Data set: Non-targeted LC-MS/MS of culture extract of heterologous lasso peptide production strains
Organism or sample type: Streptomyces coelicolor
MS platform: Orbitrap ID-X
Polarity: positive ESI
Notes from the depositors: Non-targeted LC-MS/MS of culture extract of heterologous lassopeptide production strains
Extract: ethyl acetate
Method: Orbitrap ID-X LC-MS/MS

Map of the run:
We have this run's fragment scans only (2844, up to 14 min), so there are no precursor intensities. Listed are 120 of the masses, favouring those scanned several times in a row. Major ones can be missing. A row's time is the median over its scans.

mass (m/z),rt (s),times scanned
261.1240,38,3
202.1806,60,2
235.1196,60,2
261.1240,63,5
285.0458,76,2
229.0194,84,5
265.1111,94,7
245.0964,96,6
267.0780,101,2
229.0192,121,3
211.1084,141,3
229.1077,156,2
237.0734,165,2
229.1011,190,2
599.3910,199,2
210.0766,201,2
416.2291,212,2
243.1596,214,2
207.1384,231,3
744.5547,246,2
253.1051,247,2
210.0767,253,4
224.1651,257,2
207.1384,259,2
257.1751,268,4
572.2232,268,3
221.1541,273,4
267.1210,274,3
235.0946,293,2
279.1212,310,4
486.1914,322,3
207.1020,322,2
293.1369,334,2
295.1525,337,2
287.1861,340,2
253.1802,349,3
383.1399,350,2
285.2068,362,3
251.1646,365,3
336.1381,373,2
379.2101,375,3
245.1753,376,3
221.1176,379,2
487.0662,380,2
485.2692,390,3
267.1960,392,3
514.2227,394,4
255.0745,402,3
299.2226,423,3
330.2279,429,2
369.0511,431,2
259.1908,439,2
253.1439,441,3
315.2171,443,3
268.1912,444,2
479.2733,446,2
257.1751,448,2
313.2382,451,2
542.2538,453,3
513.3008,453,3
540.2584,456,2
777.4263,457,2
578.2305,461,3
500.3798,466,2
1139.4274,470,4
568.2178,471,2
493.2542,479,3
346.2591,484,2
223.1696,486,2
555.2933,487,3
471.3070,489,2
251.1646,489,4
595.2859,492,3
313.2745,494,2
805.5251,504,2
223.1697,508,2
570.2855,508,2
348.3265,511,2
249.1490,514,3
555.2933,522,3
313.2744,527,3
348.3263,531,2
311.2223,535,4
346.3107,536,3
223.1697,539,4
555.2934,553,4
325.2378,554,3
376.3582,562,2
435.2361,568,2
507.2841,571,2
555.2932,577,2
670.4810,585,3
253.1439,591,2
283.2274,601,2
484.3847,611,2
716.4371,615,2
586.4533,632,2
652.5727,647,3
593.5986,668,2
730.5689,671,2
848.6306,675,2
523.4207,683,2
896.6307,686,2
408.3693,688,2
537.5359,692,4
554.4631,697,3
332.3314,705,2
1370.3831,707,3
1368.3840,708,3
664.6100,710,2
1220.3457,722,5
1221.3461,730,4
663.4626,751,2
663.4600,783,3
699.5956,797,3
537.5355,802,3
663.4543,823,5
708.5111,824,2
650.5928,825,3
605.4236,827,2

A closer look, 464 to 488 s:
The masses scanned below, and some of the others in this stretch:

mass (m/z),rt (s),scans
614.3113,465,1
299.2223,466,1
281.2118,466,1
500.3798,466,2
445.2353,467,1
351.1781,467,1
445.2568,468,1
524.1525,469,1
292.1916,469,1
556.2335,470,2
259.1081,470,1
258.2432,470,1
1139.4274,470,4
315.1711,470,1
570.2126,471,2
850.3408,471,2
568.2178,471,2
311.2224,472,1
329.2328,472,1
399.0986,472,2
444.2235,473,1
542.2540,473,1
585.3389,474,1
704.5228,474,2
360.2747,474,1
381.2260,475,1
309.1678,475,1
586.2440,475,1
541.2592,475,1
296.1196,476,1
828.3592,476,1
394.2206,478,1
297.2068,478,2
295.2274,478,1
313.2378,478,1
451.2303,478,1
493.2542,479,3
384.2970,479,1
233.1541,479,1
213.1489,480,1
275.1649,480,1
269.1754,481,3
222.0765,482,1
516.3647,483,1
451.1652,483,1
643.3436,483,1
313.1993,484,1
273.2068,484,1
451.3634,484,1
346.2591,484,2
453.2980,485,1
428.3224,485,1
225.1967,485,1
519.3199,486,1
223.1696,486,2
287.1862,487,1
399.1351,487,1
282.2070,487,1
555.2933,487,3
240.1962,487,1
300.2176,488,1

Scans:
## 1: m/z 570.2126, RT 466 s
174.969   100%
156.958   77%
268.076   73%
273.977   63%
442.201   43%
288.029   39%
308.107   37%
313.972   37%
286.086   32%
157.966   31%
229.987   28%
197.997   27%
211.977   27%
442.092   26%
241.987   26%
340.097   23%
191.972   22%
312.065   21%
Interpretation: Formula candidates: C25H36N3O10S+ 0.14.

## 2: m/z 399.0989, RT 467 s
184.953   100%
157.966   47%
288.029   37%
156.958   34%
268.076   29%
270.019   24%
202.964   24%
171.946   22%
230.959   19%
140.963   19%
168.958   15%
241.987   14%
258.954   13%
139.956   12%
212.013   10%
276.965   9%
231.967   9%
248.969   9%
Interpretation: Formula candidates: C18H20N2NaO5S+ 0.08.

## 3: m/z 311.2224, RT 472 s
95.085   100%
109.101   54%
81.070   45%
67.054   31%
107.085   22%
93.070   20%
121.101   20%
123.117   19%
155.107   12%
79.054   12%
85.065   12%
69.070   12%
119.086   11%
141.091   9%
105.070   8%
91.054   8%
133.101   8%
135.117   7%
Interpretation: The ion is C18H31O4+. Estimated probability 1.00. Class: Fatty Acyls.
Fragment ions: m/z 155.107 C9H15O2+; m/z 141.091 C8H13O2+; m/z 135.117 C10H15+; m/z 133.101 C10H13+; m/z 123.117 C9H15+; m/z 121.101 C9H13+; m/z 119.086 C9H11+; m/z 109.101 C8H13+; m/z 107.085 C8H11+; m/z 105.070 C8H9+; m/z 95.085 C7H11+; m/z 93.070 C7H9+; m/z 91.054 C7H7+; m/z 85.065 C5H9O+; m/z 81.070 C6H9+; m/z 79.054 C6H7+; m/z 69.070 C5H9+; m/z 67.054 C5H7+

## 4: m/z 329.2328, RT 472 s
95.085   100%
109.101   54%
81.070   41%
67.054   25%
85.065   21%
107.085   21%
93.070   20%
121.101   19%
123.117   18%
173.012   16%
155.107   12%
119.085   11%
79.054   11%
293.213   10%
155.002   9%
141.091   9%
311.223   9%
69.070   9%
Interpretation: Level 3: related to FA 18:2;O, with +O2 (+31.9898 Da). Formula C18H32O5, [M+H]+. Treat the relationship as a lead only.
Fragment ions: m/z 155.107 C9H15O2+; m/z 141.091 C8H13O2+; m/z 123.117 C9H15+; m/z 121.101 C9H13+; m/z 119.085 C9H11+; m/z 109.101 C8H13+; m/z 107.085 C8H11+; m/z 95.085 C7H11+; m/z 93.070 C7H9+; m/z 85.065 C5H9O+; m/z 81.070 C6H9+; m/z 79.054 C6H7+; m/z 69.070 C5H9+; m/z 67.054 C5H7+

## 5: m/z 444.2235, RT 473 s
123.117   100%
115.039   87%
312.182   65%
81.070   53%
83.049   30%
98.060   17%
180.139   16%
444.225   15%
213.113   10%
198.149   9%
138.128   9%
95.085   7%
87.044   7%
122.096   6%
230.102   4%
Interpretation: By mass alone: 138.128 C9H16N+, 123.117 C9H15+, 122.096 C8H12N+, 115.039 C5H7O3+, 98.060 C5H8NO+, 95.085 C7H11+, 87.044 C4H7O2+, 83.049 C5H7O+, 81.070 C6H9+.

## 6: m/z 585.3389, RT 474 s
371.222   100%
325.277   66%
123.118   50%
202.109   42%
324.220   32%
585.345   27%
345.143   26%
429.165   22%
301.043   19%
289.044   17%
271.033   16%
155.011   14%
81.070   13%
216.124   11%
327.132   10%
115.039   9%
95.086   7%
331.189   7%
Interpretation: By mass alone: 115.039 C5H7O3+, 95.086 C7H11+, 81.070 C6H9+.

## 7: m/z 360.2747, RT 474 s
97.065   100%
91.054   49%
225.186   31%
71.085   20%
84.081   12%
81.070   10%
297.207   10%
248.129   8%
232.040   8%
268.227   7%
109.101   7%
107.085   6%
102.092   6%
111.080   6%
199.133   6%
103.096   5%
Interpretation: Formula only (level 4): ion C19H38NO5+; adduct uncertain.
Fragment ions: m/z 297.207 C17H29O4+; m/z 268.227 C16H30NO2+ (loss of C3H8O3); m/z 225.186 C14H25O2+; m/z 199.133 C11H19O3+; m/z 111.080 C7H11O+; m/z 109.101 C8H13+; m/z 107.085 C8H11+; m/z 102.092 C5H12NO+; m/z 97.065 C6H9O+; m/z 91.054 C7H7+; m/z 84.081 C5H10N+; m/z 81.070 C6H9+; m/z 71.085 C5H11+

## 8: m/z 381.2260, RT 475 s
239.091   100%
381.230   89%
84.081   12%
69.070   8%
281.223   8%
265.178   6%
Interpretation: By mass alone: 84.081 C5H10N+, 69.070 C5H9+.

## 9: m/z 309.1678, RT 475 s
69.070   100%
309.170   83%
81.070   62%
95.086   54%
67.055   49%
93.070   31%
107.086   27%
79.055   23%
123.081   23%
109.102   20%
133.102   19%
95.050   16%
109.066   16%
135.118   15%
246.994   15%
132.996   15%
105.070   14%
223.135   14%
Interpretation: By mass alone: 105.070 C8H9+, 95.086 C7H11+, 95.050 C6H7O+, 93.070 C7H9+, 81.070 C6H9+, 79.055 C6H7+, 69.070 C5H9+, 67.055 C5H7+. Formula candidates: C15H26NaO5+ 0.09.

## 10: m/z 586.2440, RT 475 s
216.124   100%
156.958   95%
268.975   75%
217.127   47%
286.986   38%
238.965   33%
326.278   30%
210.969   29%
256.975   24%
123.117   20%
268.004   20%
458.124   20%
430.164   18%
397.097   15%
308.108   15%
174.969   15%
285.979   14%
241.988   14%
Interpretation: By mass alone: 123.117 C9H15+.

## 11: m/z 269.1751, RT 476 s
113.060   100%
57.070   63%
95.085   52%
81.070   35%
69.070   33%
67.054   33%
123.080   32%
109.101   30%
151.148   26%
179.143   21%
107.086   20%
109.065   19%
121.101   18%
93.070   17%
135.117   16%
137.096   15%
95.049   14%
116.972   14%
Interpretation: Likely formula C15H24O4 ([M+H]+, ion C15H25O4+). Estimated probability 0.87.
Fragment ions: m/z 179.143 C12H19O+ (loss of C3H6O3); m/z 151.148 C11H19+; m/z 137.096 C9H13O+; m/z 135.117 C10H15+; m/z 123.080 C8H11O+; m/z 121.101 C9H13+; m/z 113.060 C6H9O2+; m/z 109.101 C8H13+; m/z 109.065 C7H9O+; m/z 107.086 C8H11+; m/z 95.085 C7H11+; m/z 95.049 C6H7O+; m/z 93.070 C7H9+; m/z 81.070 C6H9+; m/z 69.070 C5H9+; m/z 67.054 C5H7+; m/z 57.070 C4H9+

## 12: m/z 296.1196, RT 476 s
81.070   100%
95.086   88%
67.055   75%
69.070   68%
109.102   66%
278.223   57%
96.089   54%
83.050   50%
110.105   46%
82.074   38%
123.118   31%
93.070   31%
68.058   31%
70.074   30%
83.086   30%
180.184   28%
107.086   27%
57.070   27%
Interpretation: By mass alone: 95.086 C7H11+, 83.086 C6H11+, 83.050 C5H7O+, 81.070 C6H9+, 69.070 C5H9+, 67.055 C5H7+, 57.070 C4H9+.

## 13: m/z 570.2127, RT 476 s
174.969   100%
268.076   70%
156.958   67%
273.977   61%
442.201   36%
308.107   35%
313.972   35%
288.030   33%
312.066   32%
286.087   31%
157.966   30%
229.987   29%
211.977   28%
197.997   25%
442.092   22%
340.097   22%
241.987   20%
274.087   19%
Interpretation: Formula candidates: C25H36N3O10S+ 0.14.

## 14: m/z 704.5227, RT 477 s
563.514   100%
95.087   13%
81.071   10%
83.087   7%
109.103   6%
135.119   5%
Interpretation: The ion is C38H75NO8P+. Estimated probability 0.91.
Fragment ions: m/z 563.514 C33H72O4P+

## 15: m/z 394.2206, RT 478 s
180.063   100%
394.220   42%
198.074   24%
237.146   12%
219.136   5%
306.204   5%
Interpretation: Likely formula C19H33NO6 ([M+Na]+, ion C19H33NNaO6+). Estimated probability 0.96. Class: Carboxylic acids and derivatives.
Fragment ions: m/z 394.220 C19H33NNaO6+ (precursor); m/z 306.204 C16H29NNaO3+ (loss of C3H4O3); m/z 237.146 C12H22NaO3+; m/z 219.136 C12H20NaO2+; m/z 198.074 C7H13NNaO4+; m/z 180.063 C7H11NNaO3+

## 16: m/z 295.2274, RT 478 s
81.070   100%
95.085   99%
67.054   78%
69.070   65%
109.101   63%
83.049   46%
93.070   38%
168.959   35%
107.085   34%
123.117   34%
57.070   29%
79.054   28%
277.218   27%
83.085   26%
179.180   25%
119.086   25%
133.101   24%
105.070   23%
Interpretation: The ion is C18H31O3+. Estimated probability 1.00.
Fragment ions: m/z 179.180 C13H23+; m/z 133.101 C10H13+; m/z 123.117 C9H15+; m/z 119.086 C9H11+; m/z 109.101 C8H13+; m/z 107.085 C8H11+; m/z 105.070 C8H9+; m/z 95.085 C7H11+; m/z 93.070 C7H9+; m/z 83.085 C6H11+; m/z 83.049 C5H7O+; m/z 81.070 C6H9+; m/z 79.054 C6H7+; m/z 69.070 C5H9+; m/z 67.054 C5H7+; m/z 57.070 C4H9+

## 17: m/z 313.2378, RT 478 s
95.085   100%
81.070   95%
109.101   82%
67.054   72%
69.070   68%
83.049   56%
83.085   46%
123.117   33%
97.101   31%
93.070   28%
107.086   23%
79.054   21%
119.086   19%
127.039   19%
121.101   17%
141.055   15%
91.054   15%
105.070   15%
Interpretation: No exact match. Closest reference: FA 18:2 ([M+H]+ 281.2475), shifted by +31.9898 (+O2). Formula C18H32O4, [M+H]+. Likely change: two more oxygens. Treat the relationship as a lead only.
Fragment ions: m/z 141.055 C7H9O3+; m/z 127.039 C6H7O3+; m/z 123.117 C9H15+; m/z 121.101 C9H13+; m/z 119.086 C9H11+; m/z 109.101 C8H13+; m/z 107.086 C8H11+; m/z 105.070 C8H9+; m/z 97.101 C7H13+; m/z 95.085 C7H11+; m/z 93.070 C7H9+; m/z 91.054 C7H7+; m/z 83.085 C6H11+; m/z 83.049 C5H7O+; m/z 81.070 C6H9+; m/z 79.054 C6H7+; m/z 69.070 C5H9+; m/z 67.054 C5H7+

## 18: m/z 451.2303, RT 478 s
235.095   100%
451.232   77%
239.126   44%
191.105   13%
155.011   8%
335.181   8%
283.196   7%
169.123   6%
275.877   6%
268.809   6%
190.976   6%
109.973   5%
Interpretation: Likely formula C22H36O8 ([M+Na]+, ion C22H36NaO8+).

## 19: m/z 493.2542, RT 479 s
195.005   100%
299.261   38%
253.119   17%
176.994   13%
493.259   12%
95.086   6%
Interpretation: Lipid LPG 15:0 (C21H43O9P, [M+Na]+); chains and positions are not fixed. Estimated probability 0.91.
Fragment ions: m/z 493.259 C21H43NaO9P+ (precursor); m/z 95.086 C7H11+

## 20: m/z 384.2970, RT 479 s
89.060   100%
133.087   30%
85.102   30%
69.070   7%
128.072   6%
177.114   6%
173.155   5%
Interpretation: Likely formula C18H38O7 ([M+NH4]+, ion C18H42NO7+). Estimated probability 0.99. Class: Organooxygen compounds.
Fragment ions: m/z 133.087 C6H13O3+; m/z 89.060 C4H9O2+; m/z 85.102 C6H13+; m/z 69.070 C5H9+
Structure candidates for C18H38O7 [M+NH4]+, most likely first: CCCCCCOCCOCCOCCOCCOCCOCCO 0.16; CCC(C)CCOCCOCCOCCOCCOCCOCCO 0.10; CC(C)CCCOCCOCCOCCOCCOCCOCCO (in silico) 0.04; other 0.70

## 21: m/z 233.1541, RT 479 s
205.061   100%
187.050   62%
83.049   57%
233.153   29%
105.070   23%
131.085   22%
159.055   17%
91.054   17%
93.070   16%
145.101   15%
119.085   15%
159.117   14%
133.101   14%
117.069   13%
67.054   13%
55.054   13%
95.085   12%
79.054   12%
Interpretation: The ion is C15H21O2+. Estimated probability 1.00.
Fragment ions: m/z 233.153 C15H21O2+ (precursor); m/z 159.117 C12H15+ (loss of C3H6O2); m/z 145.101 C11H13+ (loss of C4H8O2); m/z 133.101 C10H13+; m/z 131.085 C10H11+; m/z 119.085 C9H11+; m/z 117.069 C9H9+; m/z 105.070 C8H9+; m/z 95.085 C7H11+; m/z 93.070 C7H9+; m/z 91.054 C7H7+; m/z 83.049 C5H7O+; m/z 79.054 C6H7+; m/z 67.054 C5H7+; m/z 55.054 C4H7+

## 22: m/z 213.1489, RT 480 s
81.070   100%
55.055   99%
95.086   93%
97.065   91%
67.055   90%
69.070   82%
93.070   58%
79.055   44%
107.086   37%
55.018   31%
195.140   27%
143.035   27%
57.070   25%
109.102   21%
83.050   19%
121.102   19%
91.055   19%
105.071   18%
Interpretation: The ion is C12H21O3+. Estimated probability 1.00.
Fragment ions: m/z 121.102 C9H13+ (loss of C3H8O3); m/z 109.102 C8H13+; m/z 107.086 C8H11+; m/z 105.071 C8H9+; m/z 97.065 C6H9O+; m/z 95.086 C7H11+; m/z 93.070 C7H9+; m/z 91.055 C7H7+; m/z 83.050 C5H7O+; m/z 81.070 C6H9+; m/z 79.055 C6H7+; m/z 69.070 C5H9+; m/z 67.055 C5H7+; m/z 57.070 C4H9+; m/z 55.055 C4H7+; m/z 55.018 C3H3O+

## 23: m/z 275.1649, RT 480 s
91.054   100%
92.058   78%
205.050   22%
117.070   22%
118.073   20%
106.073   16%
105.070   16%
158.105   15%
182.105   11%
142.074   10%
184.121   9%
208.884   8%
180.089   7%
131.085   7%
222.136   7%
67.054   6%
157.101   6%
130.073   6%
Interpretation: Tentative composition C17H23O3+. Much of the strong signal is not assigned to this ion.

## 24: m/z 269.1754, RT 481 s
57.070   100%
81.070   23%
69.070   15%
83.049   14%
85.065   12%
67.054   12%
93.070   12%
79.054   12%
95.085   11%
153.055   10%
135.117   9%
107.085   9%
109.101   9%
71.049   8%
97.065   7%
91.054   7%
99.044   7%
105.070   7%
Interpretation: Likely formula C15H24O4 ([M+H]+, ion C15H25O4+). Estimated probability 0.85.
Fragment ions: m/z 153.055 C8H9O3+; m/z 135.117 C10H15+; m/z 109.101 C8H13+; m/z 107.085 C8H11+; m/z 105.070 C8H9+; m/z 99.044 C5H7O2+; m/z 97.065 C6H9O+; m/z 95.085 C7H11+; m/z 93.070 C7H9+; m/z 91.054 C7H7+; m/z 85.065 C5H9O+; m/z 83.049 C5H7O+; m/z 81.070 C6H9+; m/z 79.054 C6H7+; m/z 71.049 C4H7O+; m/z 69.070 C5H9+; m/z 67.054 C5H7+; m/z 57.070 C4H9+

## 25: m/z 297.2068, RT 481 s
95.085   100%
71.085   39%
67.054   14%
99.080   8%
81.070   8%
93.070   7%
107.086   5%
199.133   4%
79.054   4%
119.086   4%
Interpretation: The ion is C17H29O4+. Estimated probability 0.99.
Fragment ions: m/z 199.133 C11H19O3+ (loss of C6H10O); m/z 119.086 C9H11+; m/z 107.086 C8H11+; m/z 99.080 C6H11O+; m/z 95.085 C7H11+; m/z 93.070 C7H9+; m/z 81.070 C6H9+; m/z 79.054 C6H7+; m/z 71.085 C5H11+; m/z 67.054 C5H7+

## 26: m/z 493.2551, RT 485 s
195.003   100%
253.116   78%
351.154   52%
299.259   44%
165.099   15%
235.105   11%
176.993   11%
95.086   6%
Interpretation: The ion is C21H43NaO9P+. A better scan would help confirm this.

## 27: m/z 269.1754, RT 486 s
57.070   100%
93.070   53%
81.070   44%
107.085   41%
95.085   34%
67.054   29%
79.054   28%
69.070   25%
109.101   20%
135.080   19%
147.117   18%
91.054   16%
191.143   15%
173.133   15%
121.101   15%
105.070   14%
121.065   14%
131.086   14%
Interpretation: The ion is C15H25O4+. Estimated probability 1.00.
Fragment ions: m/z 191.143 C13H19O+ (loss of C2H6O3); m/z 173.133 C13H17+; m/z 147.117 C11H15+; m/z 135.080 C9H11O+; m/z 131.086 C10H11+; m/z 121.101 C9H13+; m/z 121.065 C8H9O+; m/z 109.101 C8H13+; m/z 107.085 C8H11+; m/z 105.070 C8H9+; m/z 95.085 C7H11+; m/z 93.070 C7H9+; m/z 91.054 C7H7+; m/z 81.070 C6H9+; m/z 79.054 C6H7+; m/z 69.070 C5H9+; m/z 67.054 C5H7+; m/z 57.070 C4H9+

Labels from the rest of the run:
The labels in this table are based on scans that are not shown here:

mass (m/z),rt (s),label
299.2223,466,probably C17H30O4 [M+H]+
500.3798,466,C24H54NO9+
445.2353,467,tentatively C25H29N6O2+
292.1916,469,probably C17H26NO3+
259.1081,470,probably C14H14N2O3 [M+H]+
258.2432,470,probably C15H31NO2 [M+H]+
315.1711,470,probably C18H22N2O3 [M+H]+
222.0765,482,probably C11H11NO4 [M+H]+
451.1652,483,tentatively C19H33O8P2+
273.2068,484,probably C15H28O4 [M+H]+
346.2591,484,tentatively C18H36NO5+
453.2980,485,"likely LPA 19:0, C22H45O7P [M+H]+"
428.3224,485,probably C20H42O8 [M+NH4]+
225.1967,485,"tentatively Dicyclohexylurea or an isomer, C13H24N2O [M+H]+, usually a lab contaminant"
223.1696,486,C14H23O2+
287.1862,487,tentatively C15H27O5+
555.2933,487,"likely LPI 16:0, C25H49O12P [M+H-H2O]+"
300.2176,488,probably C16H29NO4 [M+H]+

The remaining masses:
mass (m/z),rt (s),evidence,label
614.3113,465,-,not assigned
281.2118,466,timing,probably [M+H-H2O]+ of the molecule that gives 299.2223 (C17H30O4)
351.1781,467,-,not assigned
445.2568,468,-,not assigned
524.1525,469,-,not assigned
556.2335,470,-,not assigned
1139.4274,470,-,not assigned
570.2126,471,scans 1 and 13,not assigned
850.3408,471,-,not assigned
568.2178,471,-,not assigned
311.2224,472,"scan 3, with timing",probably [M+H-H2O]+ of the molecule that gives 329.2328 (C18H32O5)
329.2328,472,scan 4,probably C18H32O5 [M+H]+
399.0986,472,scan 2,not assigned
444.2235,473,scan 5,not assigned
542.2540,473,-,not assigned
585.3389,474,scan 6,not assigned
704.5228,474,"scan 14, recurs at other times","C38H75NO8P+ (perhaps background, or a peak's tail)"
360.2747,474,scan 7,C19H38NO5+
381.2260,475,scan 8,not assigned
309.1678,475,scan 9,not assigned
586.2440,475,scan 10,not assigned
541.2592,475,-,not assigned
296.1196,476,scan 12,not assigned
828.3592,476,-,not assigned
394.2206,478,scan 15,probably C19H33NO6 [M+Na]+
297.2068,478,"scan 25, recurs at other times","C17H29O4+ (perhaps background, or a peak's tail)"
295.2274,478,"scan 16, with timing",probably [M+H-H2O]+ of the molecule that gives 313.2378 (C18H32O4)
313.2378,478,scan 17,probably C18H32O4 [M+H]+
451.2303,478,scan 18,probably C22H36O8 [M+Na]+
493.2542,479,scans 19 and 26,"LPG 15:0, C21H43O9P [M+Na]+"
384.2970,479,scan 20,probably C18H38O7 [M+NH4]+
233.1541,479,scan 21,C15H21O2+
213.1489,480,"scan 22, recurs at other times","C12H21O3+ (perhaps background, or a peak's tail)"
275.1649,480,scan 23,tentatively C17H23O3+ (the spectrum may be mixed)
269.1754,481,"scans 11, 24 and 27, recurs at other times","probably C15H24O4 [M+H]+ (perhaps background, or a peak's tail)"
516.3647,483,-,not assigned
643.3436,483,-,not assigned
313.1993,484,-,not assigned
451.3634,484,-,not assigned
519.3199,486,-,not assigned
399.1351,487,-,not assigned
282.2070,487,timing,probably [M+H-H2O]+ of the molecule that gives 300.2176 (C16H29NO4)
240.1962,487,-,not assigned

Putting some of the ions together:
- At 466 s, 2 masses probably come from one molecule, C17H30O4: 299.2223 [M+H]+ and 281.2118 [M+H-H2O]+.
- At 472 s, 2 masses probably come from one molecule, C18H32O5: 329.2328 [M+H]+ and 311.2224 [M+H-H2O]+.
- At 478 s, 2 masses probably come from one molecule, C18H32O4: 313.2378 [M+H]+ and 295.2274 [M+H-H2O]+.
- At 488 s, 2 masses probably come from one molecule, C16H29NO4: 300.2176 [M+H]+ and 282.2070 [M+H-H2O]+.